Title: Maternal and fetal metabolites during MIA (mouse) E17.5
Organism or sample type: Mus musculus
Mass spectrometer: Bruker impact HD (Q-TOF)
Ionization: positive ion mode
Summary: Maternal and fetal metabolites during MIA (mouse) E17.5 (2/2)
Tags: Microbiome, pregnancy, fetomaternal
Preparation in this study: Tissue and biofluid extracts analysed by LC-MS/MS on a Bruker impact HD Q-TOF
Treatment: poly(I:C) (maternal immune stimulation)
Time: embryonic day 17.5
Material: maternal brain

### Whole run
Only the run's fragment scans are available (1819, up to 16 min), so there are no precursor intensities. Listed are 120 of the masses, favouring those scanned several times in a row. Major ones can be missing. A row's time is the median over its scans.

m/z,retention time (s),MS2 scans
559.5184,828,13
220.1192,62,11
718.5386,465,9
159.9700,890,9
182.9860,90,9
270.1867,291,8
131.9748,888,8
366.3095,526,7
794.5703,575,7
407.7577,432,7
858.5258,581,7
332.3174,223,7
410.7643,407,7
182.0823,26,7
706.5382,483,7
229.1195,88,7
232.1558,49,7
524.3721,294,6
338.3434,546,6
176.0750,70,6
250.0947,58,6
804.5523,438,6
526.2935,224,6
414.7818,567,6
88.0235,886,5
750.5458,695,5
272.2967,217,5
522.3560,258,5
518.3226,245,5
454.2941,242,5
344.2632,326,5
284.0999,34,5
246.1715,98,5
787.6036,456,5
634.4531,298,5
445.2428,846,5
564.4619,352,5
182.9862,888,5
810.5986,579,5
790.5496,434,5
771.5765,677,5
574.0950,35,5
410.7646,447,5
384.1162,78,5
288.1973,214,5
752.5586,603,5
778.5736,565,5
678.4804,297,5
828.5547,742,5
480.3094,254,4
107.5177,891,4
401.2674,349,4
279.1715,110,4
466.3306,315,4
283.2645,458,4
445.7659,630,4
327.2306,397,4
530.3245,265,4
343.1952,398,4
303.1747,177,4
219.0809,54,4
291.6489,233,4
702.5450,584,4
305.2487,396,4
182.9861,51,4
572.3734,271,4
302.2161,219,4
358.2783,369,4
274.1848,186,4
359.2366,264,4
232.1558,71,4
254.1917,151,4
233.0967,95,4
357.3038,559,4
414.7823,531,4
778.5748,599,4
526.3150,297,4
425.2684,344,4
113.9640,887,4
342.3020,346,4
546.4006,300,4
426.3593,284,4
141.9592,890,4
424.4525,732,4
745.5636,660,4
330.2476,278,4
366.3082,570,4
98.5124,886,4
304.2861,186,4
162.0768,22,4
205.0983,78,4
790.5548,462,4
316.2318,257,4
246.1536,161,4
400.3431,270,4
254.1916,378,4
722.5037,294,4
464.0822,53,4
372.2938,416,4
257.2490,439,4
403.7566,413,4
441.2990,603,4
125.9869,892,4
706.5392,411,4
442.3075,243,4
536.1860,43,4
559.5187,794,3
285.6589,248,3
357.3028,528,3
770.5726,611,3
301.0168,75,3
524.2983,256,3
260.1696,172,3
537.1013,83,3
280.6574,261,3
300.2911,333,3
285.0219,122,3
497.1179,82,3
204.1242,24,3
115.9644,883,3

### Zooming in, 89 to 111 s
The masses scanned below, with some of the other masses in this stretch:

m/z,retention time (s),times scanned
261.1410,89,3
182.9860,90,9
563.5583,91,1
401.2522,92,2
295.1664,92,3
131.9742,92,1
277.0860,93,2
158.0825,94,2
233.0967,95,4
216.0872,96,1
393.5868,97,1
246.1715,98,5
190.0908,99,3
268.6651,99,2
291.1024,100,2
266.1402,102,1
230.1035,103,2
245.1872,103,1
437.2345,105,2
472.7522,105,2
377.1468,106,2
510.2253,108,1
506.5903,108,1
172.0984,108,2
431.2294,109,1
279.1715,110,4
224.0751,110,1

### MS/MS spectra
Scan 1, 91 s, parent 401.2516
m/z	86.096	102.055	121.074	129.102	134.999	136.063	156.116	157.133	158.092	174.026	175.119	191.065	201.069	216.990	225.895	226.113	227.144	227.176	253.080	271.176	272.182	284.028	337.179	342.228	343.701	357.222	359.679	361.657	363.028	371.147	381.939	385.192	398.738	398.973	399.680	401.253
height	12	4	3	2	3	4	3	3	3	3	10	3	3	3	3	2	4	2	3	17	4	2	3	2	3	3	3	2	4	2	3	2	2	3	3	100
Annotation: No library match. No formula scored well. By mass alone: 102.055 C4H8NO2+, 86.096 C5H12N+.

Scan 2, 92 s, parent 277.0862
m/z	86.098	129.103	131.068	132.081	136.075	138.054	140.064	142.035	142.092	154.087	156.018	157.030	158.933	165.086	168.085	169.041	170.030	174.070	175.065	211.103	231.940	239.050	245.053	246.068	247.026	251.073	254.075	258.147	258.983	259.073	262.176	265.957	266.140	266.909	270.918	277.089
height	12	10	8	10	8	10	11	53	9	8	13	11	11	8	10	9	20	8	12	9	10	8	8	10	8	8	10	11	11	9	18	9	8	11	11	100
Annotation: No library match. No formula scored well. By mass alone: 154.087 C8H12NO2+, 132.081 C9H10N+, 129.103 C6H13N2O+.

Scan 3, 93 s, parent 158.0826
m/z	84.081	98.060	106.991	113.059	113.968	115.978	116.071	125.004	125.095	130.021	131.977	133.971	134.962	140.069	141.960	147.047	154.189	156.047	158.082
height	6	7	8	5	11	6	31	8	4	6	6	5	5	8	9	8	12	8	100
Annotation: Ion formula C7H12NO3+; adduct and structure open. This scan alone may not settle the call.

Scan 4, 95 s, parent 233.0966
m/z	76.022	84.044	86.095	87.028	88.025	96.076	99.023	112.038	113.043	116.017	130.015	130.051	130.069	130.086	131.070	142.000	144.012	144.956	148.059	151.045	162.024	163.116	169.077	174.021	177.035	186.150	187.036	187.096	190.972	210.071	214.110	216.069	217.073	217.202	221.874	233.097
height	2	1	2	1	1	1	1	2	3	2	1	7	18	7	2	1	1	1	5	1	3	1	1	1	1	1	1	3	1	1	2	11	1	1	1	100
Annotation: Likely formula C9H16N2O3S ([M+H]+, ion C9H17N2O3S+). Likely class: Carboxylic acids and derivatives.
Fragment ions: 233.097 = C9H17N2O3S+ precursor; 216.069 = C9H14NO3S+ loss of NH3; 174.021 = C6H8NO3S+ loss of C3H9N; 144.012 = C5H6NO2S+ loss of C4H11NO; 130.086 = C6H12NO2+; 130.069 = C6H12NS+; 130.051 = C5H8NO3+; 116.017 = C4H6NOS+; 113.043 = C6H9S+; 76.022 = C2H6NS+
Candidates for C9H16N2O3S [M+H]+, with the chance of each: C=CCCSCC(N)C(=O)NCC(=O)O (in silico) (6%); CC1(C)CSCC(C(=O)NCC(=O)O)N1 (in silico) (4%); none of these (90%)

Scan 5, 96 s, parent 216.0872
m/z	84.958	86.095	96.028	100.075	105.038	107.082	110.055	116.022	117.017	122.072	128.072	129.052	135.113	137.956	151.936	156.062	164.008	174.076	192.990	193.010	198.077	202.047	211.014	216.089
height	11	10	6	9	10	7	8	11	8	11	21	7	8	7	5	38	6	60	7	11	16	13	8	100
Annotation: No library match. No formula scored well. Mass differences fit H2O to 198.077, C2H2O to 174.076.

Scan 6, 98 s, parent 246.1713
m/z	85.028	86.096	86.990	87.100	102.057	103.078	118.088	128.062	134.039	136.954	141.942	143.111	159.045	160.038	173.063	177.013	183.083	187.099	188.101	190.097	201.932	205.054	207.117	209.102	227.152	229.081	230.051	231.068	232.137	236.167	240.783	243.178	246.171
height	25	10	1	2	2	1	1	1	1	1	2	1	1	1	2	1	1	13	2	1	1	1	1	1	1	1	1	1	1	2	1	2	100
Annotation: Ion formula C12H24NO4+; adduct and structure open.
Fragment ions: 246.171 = C12H24NO4+ precursor; 86.096 = C5H12N+; 85.028 = C4H5O2+

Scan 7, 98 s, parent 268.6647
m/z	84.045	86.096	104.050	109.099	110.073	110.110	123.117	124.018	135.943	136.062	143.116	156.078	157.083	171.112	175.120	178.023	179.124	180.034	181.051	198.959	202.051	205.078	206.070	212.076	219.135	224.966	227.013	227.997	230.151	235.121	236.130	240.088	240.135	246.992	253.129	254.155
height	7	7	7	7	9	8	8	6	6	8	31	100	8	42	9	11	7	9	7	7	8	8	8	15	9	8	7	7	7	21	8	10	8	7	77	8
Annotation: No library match. No formula scored well.

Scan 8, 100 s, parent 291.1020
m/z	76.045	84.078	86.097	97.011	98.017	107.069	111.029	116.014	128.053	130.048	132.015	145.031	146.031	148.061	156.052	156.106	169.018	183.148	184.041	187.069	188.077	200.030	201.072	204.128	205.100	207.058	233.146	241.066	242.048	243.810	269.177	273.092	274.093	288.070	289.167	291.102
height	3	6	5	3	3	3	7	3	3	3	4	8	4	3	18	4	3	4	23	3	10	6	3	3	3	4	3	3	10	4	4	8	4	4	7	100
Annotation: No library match. Tentative formulas, best first: C11H19N2O5S+, score 0.17. Mass differences fit H2O to 273.092, C3H2O3 to 205.100. By mass alone: 86.097 C5H12N+.

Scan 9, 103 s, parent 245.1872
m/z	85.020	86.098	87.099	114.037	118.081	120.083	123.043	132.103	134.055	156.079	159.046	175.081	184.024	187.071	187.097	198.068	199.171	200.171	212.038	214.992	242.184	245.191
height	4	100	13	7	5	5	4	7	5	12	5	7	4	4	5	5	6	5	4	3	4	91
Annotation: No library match. Tentative formulas, best first: C12H25N2O3+, score 0.09. By mass alone: 86.098 C5H12N+.

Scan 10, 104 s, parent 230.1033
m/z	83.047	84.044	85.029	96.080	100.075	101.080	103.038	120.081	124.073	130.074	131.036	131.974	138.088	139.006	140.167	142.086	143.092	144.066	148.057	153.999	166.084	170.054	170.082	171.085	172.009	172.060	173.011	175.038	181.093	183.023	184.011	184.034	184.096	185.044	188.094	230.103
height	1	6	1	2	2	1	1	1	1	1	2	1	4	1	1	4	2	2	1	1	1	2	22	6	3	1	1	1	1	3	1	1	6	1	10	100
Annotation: Ion formula probably C10H16NO5+. This scan alone may not settle the call.
Fragment ions: 230.103 = C10H16NO5+ precursor; 185.044 = C8H9O5+ loss of C2H7N; 184.096 = C9H14NO3+ loss of CH2O2; 172.060 = C7H10NO4+ loss of C3H6O; 170.082 = C8H12NO3+ loss of C2H4O2; 144.066 = C6H10NO3+ loss of C4H6O2; 142.086 = C7H12NO2+ loss of C3H4O3; 103.038 = C4H7O3+; 100.075 = C5H10NO+; 96.080 = C6H10N+; 85.029 = C4H5O2+; 84.044 = C4H6NO+

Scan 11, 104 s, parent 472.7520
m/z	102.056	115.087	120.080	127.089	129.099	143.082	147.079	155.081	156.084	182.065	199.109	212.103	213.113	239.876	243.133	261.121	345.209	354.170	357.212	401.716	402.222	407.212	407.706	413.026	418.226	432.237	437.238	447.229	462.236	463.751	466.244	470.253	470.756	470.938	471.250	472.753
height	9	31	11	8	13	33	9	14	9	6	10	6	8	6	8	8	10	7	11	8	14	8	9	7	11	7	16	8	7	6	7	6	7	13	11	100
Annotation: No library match. No formula scored well. By mass alone: 115.087 C5H11N2O+, 102.056 C4H8NO2+.

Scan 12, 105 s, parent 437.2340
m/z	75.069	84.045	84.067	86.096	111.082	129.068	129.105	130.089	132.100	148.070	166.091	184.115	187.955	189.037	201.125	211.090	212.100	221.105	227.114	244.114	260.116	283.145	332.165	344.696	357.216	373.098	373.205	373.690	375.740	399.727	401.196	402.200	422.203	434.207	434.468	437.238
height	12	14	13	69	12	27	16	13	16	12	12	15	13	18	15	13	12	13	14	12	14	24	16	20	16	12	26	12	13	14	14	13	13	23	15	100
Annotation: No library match. No formula scored well. By mass alone: 86.096 C5H12N+, 84.045 C4H6NO+.

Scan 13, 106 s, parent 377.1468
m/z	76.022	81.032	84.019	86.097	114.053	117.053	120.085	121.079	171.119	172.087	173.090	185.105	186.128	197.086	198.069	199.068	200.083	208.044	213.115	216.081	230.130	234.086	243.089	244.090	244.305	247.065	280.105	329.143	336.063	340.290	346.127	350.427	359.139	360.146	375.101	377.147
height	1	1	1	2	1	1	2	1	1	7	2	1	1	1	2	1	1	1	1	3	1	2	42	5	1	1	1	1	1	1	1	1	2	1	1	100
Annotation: Riboflavin, Cc1cc2nc3c(=O)[nH]c(=O)nc-3n(CC(O)C(O)C(O)CO)c2cc1C or a close isomer (C17H20N4O6, [M+H]+). Likely class: Pteridines and derivatives.
Fragment ions: 377.147 = C17H21N4O6+ precursor; 216.081 = C16H10N+; 172.087 = C10H10N3+; 86.097 = C5H12N+
Candidates for C17H20N4O6 [M+H]+, with the chance of each: Riboflavin, Cc1cc2nc3c(=O)[nH]c(=O)nc-3n(CC(O)C(O)C(O)CO)c2cc1C (46%); none of these (54%)

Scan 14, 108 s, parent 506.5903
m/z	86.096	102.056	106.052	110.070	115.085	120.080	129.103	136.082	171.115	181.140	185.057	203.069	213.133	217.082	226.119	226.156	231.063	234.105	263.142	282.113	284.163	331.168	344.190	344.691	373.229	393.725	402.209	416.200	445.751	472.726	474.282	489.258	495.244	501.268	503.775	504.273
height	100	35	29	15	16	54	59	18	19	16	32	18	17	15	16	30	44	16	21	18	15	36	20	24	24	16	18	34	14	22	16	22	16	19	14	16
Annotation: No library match. No formula scored well. By mass alone: 129.103 C6H13N2O+, 86.096 C5H12N+.

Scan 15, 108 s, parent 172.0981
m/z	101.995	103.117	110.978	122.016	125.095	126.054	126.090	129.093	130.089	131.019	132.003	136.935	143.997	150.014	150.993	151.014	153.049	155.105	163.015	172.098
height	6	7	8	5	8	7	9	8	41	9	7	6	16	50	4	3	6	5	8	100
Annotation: Ion formula C8H14NO3+; adduct and structure open. This scan alone may not settle the call.

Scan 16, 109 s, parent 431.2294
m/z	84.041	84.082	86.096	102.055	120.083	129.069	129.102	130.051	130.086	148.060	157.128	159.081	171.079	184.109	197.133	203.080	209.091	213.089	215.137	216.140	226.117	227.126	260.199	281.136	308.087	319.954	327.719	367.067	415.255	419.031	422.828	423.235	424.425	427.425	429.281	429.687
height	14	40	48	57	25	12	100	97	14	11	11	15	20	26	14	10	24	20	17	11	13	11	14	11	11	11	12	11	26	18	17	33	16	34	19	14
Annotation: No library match. No formula scored well. By mass alone: 102.055 C4H8NO2+, 86.096 C5H12N+, 84.082 C5H10N+.

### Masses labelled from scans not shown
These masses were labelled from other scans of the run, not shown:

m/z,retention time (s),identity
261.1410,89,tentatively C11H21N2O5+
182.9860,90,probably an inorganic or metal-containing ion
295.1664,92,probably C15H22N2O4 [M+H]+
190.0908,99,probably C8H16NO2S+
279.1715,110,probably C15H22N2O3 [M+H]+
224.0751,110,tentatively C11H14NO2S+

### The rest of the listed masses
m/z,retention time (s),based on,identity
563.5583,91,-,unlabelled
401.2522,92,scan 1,unlabelled
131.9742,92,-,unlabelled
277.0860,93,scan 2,unlabelled
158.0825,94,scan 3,probably C7H12NO3+
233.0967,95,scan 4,probably C9H16N2O3S [M+H]+
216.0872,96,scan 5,unlabelled
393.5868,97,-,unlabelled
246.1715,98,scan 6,C12H24NO4+
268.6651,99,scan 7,unlabelled
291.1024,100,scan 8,unlabelled
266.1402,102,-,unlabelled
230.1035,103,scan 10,tentatively C10H16NO5+
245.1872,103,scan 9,unlabelled
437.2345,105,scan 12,unlabelled
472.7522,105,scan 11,unlabelled
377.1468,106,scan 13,"Riboflavin or an isomer, C17H20N4O6 [M+H]+"
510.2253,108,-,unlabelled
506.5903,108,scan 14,unlabelled
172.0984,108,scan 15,probably C8H14NO3+
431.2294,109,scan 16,unlabelled